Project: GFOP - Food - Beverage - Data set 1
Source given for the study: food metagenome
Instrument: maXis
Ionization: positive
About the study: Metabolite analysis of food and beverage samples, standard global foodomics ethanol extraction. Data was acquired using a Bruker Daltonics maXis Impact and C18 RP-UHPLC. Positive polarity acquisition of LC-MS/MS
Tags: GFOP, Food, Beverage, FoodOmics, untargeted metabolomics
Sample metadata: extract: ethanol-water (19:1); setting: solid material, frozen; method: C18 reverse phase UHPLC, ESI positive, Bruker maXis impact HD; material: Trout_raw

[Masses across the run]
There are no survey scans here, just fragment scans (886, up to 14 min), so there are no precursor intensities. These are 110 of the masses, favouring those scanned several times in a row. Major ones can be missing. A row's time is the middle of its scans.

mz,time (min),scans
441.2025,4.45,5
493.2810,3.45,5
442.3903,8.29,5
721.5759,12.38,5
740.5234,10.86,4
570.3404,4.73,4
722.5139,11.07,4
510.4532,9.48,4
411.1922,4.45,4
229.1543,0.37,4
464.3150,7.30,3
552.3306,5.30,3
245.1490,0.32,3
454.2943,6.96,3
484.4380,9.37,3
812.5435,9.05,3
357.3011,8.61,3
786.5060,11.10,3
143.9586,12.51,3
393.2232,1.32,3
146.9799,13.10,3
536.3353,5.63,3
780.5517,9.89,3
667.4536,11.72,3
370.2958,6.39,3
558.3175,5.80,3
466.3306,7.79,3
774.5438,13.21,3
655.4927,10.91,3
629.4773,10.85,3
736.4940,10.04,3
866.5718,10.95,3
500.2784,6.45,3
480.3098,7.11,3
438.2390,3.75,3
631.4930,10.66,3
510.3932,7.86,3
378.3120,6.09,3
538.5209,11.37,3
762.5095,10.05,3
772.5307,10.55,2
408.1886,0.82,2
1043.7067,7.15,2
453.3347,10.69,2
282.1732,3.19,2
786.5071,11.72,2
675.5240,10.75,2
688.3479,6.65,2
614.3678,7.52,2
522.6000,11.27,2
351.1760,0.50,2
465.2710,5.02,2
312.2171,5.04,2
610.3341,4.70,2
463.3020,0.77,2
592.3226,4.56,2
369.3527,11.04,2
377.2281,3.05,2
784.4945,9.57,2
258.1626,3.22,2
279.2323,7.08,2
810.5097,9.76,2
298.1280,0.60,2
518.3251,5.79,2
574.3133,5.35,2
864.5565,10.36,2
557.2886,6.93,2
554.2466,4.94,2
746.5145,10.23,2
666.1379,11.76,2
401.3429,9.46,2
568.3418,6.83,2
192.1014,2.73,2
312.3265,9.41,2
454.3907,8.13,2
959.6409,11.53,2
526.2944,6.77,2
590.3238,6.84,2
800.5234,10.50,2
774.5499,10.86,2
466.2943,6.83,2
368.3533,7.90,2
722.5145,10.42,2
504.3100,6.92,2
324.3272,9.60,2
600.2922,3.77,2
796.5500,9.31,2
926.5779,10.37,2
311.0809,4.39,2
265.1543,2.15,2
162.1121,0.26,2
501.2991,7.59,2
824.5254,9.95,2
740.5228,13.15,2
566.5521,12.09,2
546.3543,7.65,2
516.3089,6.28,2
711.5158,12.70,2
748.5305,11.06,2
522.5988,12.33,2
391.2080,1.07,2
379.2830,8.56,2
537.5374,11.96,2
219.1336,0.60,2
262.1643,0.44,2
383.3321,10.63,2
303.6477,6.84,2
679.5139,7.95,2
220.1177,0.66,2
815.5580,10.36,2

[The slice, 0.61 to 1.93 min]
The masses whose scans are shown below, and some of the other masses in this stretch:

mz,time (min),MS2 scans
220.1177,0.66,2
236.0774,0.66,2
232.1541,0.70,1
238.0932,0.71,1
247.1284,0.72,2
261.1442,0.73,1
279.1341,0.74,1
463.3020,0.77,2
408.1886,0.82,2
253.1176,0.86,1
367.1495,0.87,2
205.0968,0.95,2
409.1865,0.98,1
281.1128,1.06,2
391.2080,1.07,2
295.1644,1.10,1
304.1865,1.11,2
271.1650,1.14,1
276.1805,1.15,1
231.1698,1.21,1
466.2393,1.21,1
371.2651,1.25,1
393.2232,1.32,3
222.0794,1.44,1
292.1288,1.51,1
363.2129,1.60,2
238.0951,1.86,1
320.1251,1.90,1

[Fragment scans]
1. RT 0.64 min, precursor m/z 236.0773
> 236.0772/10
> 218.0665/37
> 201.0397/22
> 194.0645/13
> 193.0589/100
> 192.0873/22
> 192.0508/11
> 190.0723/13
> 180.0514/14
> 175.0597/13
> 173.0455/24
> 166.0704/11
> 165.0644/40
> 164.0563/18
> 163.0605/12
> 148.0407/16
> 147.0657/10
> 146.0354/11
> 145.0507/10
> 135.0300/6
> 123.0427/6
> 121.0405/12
C9H10N5O3+; most likely C9H9N5O3 as [M+H]+. No structure assigned. Confidence 0.99. Class: Pteridines and derivatives.
Annotated peaks:
m/z 121.0405 C6H5N2O+
m/z 135.0300 C5H3N4O+
m/z 145.0507 C7H5N4+
m/z 146.0354 C7H4N3O+
m/z 147.0657 C7H7N4+
m/z 163.0605 C7H7N4O+
m/z 164.0563 C6H6N5O+
m/z 165.0644 C6H7N5O+•
m/z 173.0455 C8H5N4O+
m/z 180.0514 C6H6N5O2+
m/z 190.0723 C8H8N5O+
m/z 192.0508 C7H6N5O2+
m/z 192.0873 C8H10N5O+
m/z 193.0589 C7H7N5O2+•
m/z 201.0397 C9H5N4O2+
m/z 218.0665 C9H8N5O2+
m/z 236.0772 precursor
Structure candidates for C9H9N5O3 [M+H]+, most likely first:
2-amino-6-(1-hydroxy-2-oxopropyl)-3H-pteridin-4-one, CC(=O)C(O)c1cnc2nc(N)[nH]c(=O)c2n1, p=0.29
something else, p=0.71

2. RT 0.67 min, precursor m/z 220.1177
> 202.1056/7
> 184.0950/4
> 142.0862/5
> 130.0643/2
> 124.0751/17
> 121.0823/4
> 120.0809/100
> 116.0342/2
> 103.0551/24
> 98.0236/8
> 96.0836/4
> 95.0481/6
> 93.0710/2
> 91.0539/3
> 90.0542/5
Likely pantothenic acid, CC(C)(CO)C(O)C(=O)NCCC(=O)O (C9H17NO5, [M+H]+). Confidence 0.87.
Annotated peaks:
m/z 90.0542 C3H8NO2+
m/z 98.0236 C4H4NO2+
m/z 103.0551 C8H7+
m/z 120.0809 C8H10N+
m/z 124.0751 C7H10NO+
m/z 142.0862 C7H12NO2+
Structure candidates for C9H17NO5 [M+H]+, most likely first:
pantothenic acid, CC(C)(CO)C(O)C(=O)NCCC(=O)O, p=0.87
something else, p=0.13

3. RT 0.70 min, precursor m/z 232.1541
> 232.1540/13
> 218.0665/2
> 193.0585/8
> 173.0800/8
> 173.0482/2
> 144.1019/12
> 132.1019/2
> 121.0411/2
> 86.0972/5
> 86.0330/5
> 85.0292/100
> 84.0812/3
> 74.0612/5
Fragments are those of a acylcarnitine. Mass fits CAR 4:0, C11H21NO4, as [M+H]+.
Annotated peaks:
m/z 74.0612 C3H8NO+
m/z 85.0292 C4H5O2+
m/z 86.0972 C5H12N+
m/z 144.1019 C7H14NO2+
m/z 173.0800 C8H13O4+
m/z 232.1540 precursor

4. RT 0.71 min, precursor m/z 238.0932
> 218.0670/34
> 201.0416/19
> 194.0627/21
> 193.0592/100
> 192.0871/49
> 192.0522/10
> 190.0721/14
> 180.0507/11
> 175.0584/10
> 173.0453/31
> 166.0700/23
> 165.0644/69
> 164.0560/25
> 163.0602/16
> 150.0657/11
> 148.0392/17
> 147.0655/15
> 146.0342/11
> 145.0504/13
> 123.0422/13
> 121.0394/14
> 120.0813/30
[M+H]+ of C9H11N5O3; a weak lead is Sepiapterin, CC(O)C(=O)C1=Nc2c([nH]c(N)nc2=O)NC1 or something close to it. Confidence 0.58.
Annotated peaks:
m/z 121.0394 C6H5N2O+
m/z 123.0422 C5H5N3O+•
m/z 145.0504 C7H5N4+
m/z 146.0342 C7H4N3O+
m/z 150.0657 C7H8N3O+
m/z 164.0560 C6H6N5O+
m/z 165.0644 C6H7N5O+•
m/z 173.0453 C8H5N4O+
m/z 180.0507 C6H6N5O2+
m/z 190.0721 C8H8N5O+
m/z 192.0522 C7H6N5O2+
m/z 192.0871 C8H10N5O+
m/z 193.0592 C7H7N5O2+•
Structure candidates for C9H11N5O3 [M+H]+, most likely first:
Sepiapterin, CC(O)C(=O)C1=Nc2c([nH]c(N)nc2=O)NC1, p=0.45
something else, p=0.55

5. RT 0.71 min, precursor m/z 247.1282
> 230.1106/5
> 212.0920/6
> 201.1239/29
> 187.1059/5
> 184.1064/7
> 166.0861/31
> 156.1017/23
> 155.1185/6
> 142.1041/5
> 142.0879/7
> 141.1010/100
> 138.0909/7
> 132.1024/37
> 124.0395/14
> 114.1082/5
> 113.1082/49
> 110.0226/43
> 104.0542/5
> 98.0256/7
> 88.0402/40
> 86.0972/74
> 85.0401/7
[M+H]+ of C10H18N2O5; a weak lead is aspartylleucine, CC(C)CC(NC(=O)C(N)CC(=O)O)C(=O)O or something close to it. Confidence 0.63. Class: Carboxylic acids and derivatives.
Annotated peaks:
m/z 85.0401 C3H5N2O+
m/z 86.0972 C5H12N+
m/z 88.0402 C3H6NO2+
m/z 113.1082 C6H13N2+
m/z 124.0395 C6H6NO2+
m/z 132.1024 C6H14NO2+
m/z 138.0909 C8H12NO+
m/z 155.1185 C8H15N2O+
m/z 156.1017 C8H14NO2+
m/z 166.0861 C9H12NO2+
m/z 201.1239 C9H17N2O3+
m/z 212.0920 C10H14NO4+

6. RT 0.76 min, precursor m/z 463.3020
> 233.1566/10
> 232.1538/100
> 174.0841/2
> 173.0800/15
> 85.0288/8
Comes out with scan 3, and the two masses fit one molecule, C11H21NO4, as [M+H]+ there and [2M+H]+ here. So this ion is probably C22H43N2O8+.
Annotated peaks:
m/z 85.0288 C4H5O2+
m/z 173.0800 C8H13O4+
m/z 232.1538 C11H22NO4+

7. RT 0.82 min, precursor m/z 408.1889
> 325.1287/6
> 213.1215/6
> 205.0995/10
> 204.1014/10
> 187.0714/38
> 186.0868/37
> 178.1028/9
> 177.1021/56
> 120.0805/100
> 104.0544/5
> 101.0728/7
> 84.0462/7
C18H26N5O6+; most likely C18H25N5O6 as [M+H]+. No structure assigned. Confidence 0.96. Class: Polypeptides.
Annotated peaks:
m/z 120.0805 C8H10N+
m/z 177.1021 C10H13N2O+
m/z 186.0868 C7H12N3O3+
m/z 187.0714 C7H11N2O4+
m/z 204.1014 C12H14NO2+
m/z 325.1287 C17H17N4O3+
Structure candidates for C18H25N5O6 [M+H]+, most likely first:
NCC(=O)NC(Cc1ccccc1)C(=O)NC(CCC(N)=O)C(=O)NCC(=O)O (in silico), p=0.19
something else, p=0.81

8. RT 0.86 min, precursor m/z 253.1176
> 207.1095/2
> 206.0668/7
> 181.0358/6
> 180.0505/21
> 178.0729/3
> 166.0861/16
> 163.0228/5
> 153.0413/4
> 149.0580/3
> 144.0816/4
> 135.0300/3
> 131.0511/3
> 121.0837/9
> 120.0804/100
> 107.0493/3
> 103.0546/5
[M+H]+ of C12H16N2O4; a weak lead is Ser-phe, NC(CO)C(=O)NC(Cc1ccccc1)C(=O)O or something close to it. Confidence 0.65. Class: Carboxylic acids and derivatives.
Annotated peaks:
m/z 103.0546 C8H7+
m/z 120.0804 C8H10N+
m/z 166.0861 C9H12NO2+

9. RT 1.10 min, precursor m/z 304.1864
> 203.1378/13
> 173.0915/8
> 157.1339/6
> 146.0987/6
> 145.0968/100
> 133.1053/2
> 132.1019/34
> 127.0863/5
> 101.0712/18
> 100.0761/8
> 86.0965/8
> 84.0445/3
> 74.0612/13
C13H26N3O5+; most likely C13H25N3O5 as [M+H]+. No structure assigned. Confidence 0.90.
Annotated peaks:
m/z 74.0612 C3H8NO+
m/z 86.0965 C5H12N+
m/z 100.0761 C5H10NO+
m/z 101.0712 C4H9N2O+
m/z 127.0863 C6H11N2O+
m/z 132.1019 C6H14NO2+
m/z 145.0968 C6H13N2O2+
m/z 157.1339 C8H17N2O+
m/z 173.0915 C7H13N2O3+
m/z 203.1378 C9H19N2O3+
Structure candidates for C13H25N3O5 [M+H]+, most likely first:
Thr-Ala-Leu, CC(C)CC(NC(=O)C(C)NC(=O)C(N)C(C)O)C(=O)O, p=0.10
Thr-Ala-Ile, CCC(C)C(NC(=O)C(C)NC(=O)C(N)C(C)O)C(=O)O, p=0.10
something else, p=0.80

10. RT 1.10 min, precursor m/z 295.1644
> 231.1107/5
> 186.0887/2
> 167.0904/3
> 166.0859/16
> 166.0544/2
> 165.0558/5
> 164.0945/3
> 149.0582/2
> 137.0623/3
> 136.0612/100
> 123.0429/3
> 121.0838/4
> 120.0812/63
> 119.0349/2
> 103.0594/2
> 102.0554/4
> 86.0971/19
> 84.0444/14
C15H23N2O4+; most likely C15H22N2O4 as [M+H]+. No structure assigned. Confidence 0.81. Class: Carboxylic acids and derivatives.
Annotated peaks:
m/z 84.0444 C4H6NO+
m/z 86.0971 C5H12N+
m/z 102.0554 C4H8NO2+
m/z 120.0812 C8H10N+
m/z 136.0612 C4H10NO4+
m/z 165.0558 C9H9O3+
m/z 166.0859 C9H12NO2+
Structure candidates for C15H22N2O4 [M+H]+, most likely first:
H-Leu-Tyr-OH, CC(C)CC(N)C(=O)NC(Cc1ccc(O)cc1)C(=O)O, p=0.12
Ile-Tyr, CCC(C)C(N)C(=O)NC(Cc1ccc(O)cc1)C(=O)O, p=0.03
something else, p=0.85

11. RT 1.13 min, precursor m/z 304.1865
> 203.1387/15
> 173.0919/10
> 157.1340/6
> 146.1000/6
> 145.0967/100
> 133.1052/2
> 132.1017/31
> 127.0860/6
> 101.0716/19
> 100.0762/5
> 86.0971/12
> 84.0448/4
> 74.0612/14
C13H26N3O5+; most likely C13H25N3O5 as [M+H]+. No structure assigned. Confidence 0.90.
Annotated peaks:
m/z 74.0612 C3H8NO+
m/z 86.0971 C5H12N+
m/z 100.0762 C5H10NO+
m/z 101.0716 C4H9N2O+
m/z 127.0860 C6H11N2O+
m/z 132.1017 C6H14NO2+
m/z 145.0967 C6H13N2O2+
m/z 157.1340 C8H17N2O+
m/z 173.0919 C7H13N2O3+
m/z 203.1387 C9H19N2O3+
Structure candidates for C13H25N3O5 [M+H]+, most likely first:
Thr-Ala-Leu, CC(C)CC(NC(=O)C(C)NC(=O)C(N)C(C)O)C(=O)O, p=0.10
Thr-Ala-Ile, CCC(C)C(NC(=O)C(C)NC(=O)C(N)C(C)O)C(=O)O, p=0.10
something else, p=0.80

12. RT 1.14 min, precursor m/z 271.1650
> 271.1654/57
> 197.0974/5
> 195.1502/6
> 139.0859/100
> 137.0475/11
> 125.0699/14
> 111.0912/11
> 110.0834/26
Candidate ion formulas, none certain: C13H23N2O4+ 0.54. Top candidate: [M+H]+ of C13H22N2O4. Under C13H23N2O4+: fragment formulas: 195.1502 C11H19N2O+, 139.0859 C7H11N2O+, 111.0912 C6H11N2+. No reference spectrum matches.

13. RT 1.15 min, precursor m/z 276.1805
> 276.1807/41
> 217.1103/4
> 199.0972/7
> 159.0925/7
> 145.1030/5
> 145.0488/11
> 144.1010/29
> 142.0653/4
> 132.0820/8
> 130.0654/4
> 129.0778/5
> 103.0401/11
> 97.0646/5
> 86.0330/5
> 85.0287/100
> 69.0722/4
CAR 6:0;O, C13H25NO5, [M+H]+; acylcarnitine by its class-specific fragments. The places of the oxygens and of any double bond are not determined.
Annotated peaks:
m/z 85.0287 C4H5O2+
m/z 97.0646 C6H9O+
m/z 103.0401 C4H7O3+
m/z 132.0820 C9H10N+
m/z 142.0653 C10H8N+
m/z 144.1010 C7H14NO2+
m/z 145.0488 C6H9O4+
m/z 199.0972 C10H15O4+
m/z 276.1807 precursor

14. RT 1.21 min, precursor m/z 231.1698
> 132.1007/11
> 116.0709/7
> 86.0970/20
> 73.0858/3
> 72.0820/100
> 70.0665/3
The ion is C11H23N2O3+. A better scan would help confirm this.

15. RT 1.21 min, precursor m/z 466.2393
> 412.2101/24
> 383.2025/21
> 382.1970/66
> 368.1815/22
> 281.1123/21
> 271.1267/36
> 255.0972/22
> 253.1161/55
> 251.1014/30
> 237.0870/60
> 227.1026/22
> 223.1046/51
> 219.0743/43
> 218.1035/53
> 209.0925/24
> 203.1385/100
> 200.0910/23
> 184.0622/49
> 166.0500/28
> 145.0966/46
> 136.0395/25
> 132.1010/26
Small ions: 145.0966 C6H13N2O2+. Formula: undetermined. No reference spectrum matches.

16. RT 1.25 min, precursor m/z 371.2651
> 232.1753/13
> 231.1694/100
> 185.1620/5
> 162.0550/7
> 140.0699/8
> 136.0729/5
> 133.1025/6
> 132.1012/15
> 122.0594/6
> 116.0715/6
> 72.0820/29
Small ions: 116.0715 C5H10NO2+, 72.0820 C4H10N+. Candidate ion formulas, none certain: C18H35N4O4+ 0.31. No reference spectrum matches.

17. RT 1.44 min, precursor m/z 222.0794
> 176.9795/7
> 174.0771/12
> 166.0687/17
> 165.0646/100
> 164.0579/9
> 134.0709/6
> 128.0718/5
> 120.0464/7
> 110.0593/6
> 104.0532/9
The ion is C8H16NO4S+. A better scan would help confirm this. Much of the strong signal is not assigned to this ion.

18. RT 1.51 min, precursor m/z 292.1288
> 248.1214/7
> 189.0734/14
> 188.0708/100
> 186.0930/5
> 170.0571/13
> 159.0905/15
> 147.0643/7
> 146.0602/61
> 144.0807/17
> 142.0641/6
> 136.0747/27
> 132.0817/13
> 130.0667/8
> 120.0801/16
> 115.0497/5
[M+H]+ of C14H17N3O4; a weak lead is NC(CO)C(=O)NC(Cc1c[nH]c2ccccc12)C(=O)O or something close to it. Confidence 0.68. Class: Carboxylic acids and derivatives.
Annotated peaks:
m/z 115.0497 C4H7N2O2+
m/z 120.0801 C8H10N+
m/z 132.0817 C9H10N+
m/z 142.0641 C10H8N+
m/z 144.0807 C10H10N+
m/z 146.0602 C9H8NO+
m/z 170.0571 C6H8N3O3+
m/z 188.0708 C11H10NO2+

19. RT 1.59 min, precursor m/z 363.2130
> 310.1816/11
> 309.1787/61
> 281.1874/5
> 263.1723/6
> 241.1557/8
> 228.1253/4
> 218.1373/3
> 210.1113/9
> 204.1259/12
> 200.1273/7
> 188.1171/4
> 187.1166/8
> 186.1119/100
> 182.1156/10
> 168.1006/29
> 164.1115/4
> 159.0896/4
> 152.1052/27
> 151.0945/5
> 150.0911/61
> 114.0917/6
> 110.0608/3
C16H31N2O7+; most likely C16H30N2O7 as [M+H]+. No structure assigned. Confidence 0.88.
Annotated peaks:
m/z 114.0917 C6H12NO+
m/z 150.0911 C9H12NO+
m/z 186.1119 C9H16NO3+
m/z 200.1273 C10H18NO3+
m/z 241.1557 C12H21N2O3+
m/z 281.1874 C15H25N2O3+

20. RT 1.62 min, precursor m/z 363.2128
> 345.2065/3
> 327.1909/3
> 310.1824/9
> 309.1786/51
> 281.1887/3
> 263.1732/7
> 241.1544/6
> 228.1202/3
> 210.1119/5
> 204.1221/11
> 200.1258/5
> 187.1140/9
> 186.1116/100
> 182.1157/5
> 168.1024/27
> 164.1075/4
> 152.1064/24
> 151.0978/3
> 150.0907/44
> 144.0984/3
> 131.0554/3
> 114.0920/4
C16H31N2O7+; most likely C16H30N2O7 as [M+H]+. No structure assigned. Confidence 0.73.
Annotated peaks:
m/z 150.0907 C9H12NO+
m/z 152.1064 C9H14NO+
m/z 168.1024 C9H14NO2+
m/z 186.1116 C9H16NO3+
m/z 204.1221 C9H18NO4+
m/z 241.1544 C12H21N2O3+

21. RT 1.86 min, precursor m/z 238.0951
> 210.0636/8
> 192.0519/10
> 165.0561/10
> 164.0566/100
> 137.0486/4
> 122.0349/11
C9H12N5O3+; most likely C9H11N5O3 as [M+H]+. No structure assigned. Confidence 0.99.
Annotated peaks:
m/z 122.0349 C5H4N3O+
m/z 164.0566 C6H6N5O+
m/z 192.0519 C7H6N5O2+
m/z 210.0636 C7H8N5O3+
Structure candidates for C9H11N5O3 [M+H]+, most likely first:
CCOC(=O)C1=Nc2c(nc(N)[nH]c2=O)NC1 (in silico), p=0.13
ethyl 2-(2-amino-6-oxo-1,7-dihydropurin-8-yl)acetate, CCOC(=O)Cc1nc2nc(N)[nH]c(=O)c2[nH]1, p=0.10
CCOC(=O)Cc1cc(=O)n2[nH]c(N)nc2n1, p=0.04
ethyl 2-(6-amino-2-oxo-7H-purin-1-yl)acetate, CCOC(=O)Cn1c(N)c2[nH]cnc2nc1=O, p=0.03
something else, p=0.70

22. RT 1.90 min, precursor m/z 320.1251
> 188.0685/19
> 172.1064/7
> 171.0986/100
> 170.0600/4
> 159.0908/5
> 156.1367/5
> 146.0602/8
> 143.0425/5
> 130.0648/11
The ion is C15H18N3O5+. A better scan would help confirm this.

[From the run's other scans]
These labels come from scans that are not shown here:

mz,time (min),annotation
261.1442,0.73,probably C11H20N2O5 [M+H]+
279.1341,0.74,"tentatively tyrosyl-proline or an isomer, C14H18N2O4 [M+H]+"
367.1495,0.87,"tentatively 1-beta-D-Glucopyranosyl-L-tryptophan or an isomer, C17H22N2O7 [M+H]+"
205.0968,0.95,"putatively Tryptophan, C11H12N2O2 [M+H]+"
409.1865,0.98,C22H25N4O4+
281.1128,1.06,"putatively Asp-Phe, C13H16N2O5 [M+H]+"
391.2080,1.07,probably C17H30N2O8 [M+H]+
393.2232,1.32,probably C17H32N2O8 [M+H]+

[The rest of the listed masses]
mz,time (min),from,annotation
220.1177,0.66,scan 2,"likely pantothenic acid, C9H17NO5 [M+H]+"
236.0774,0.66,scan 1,probably C9H9N5O3 [M+H]+
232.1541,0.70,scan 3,"CAR 4:0, C11H21NO4 [M+H]+"
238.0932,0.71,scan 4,"tentatively Sepiapterin or an isomer, C9H11N5O3 [M+H]+"
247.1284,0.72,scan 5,"tentatively aspartylleucine or an isomer, C10H18N2O5 [M+H]+"
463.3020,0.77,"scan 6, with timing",probably [2M+H]+ of the molecule that gives 232.1541 (CAR 4:0)
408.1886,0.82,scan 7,probably C18H25N5O6 [M+H]+
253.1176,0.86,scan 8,"tentatively Ser-phe or an isomer, C12H16N2O4 [M+H]+"
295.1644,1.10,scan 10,probably C15H22N2O4 [M+H]+
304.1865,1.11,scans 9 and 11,probably C13H25N3O5 [M+H]+
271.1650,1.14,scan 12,unknown
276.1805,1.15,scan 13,"CAR 6:0;O, C13H25NO5 [M+H]+"
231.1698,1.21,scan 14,probably C11H23N2O3+
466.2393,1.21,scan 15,unknown
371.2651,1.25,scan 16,unknown
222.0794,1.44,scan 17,probably C8H16NO4S+ (the spectrum may be mixed)
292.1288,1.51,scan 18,"tentatively NC(CO)C(=O)NC(Cc1c[nH]c2ccccc12)C(=O)O or an isomer, C14H17N3O4 [M+H]+"
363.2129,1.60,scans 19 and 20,probably C16H30N2O7 [M+H]+
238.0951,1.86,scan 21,probably C9H11N5O3 [M+H]+
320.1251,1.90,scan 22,probably C15H18N3O5+

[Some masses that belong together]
- At 0.70 min, 2 masses probably come from one molecule, CAR 4:0 (C11H21NO4): 232.1541 [M+H]+ and 463.3020 [2M+H]+.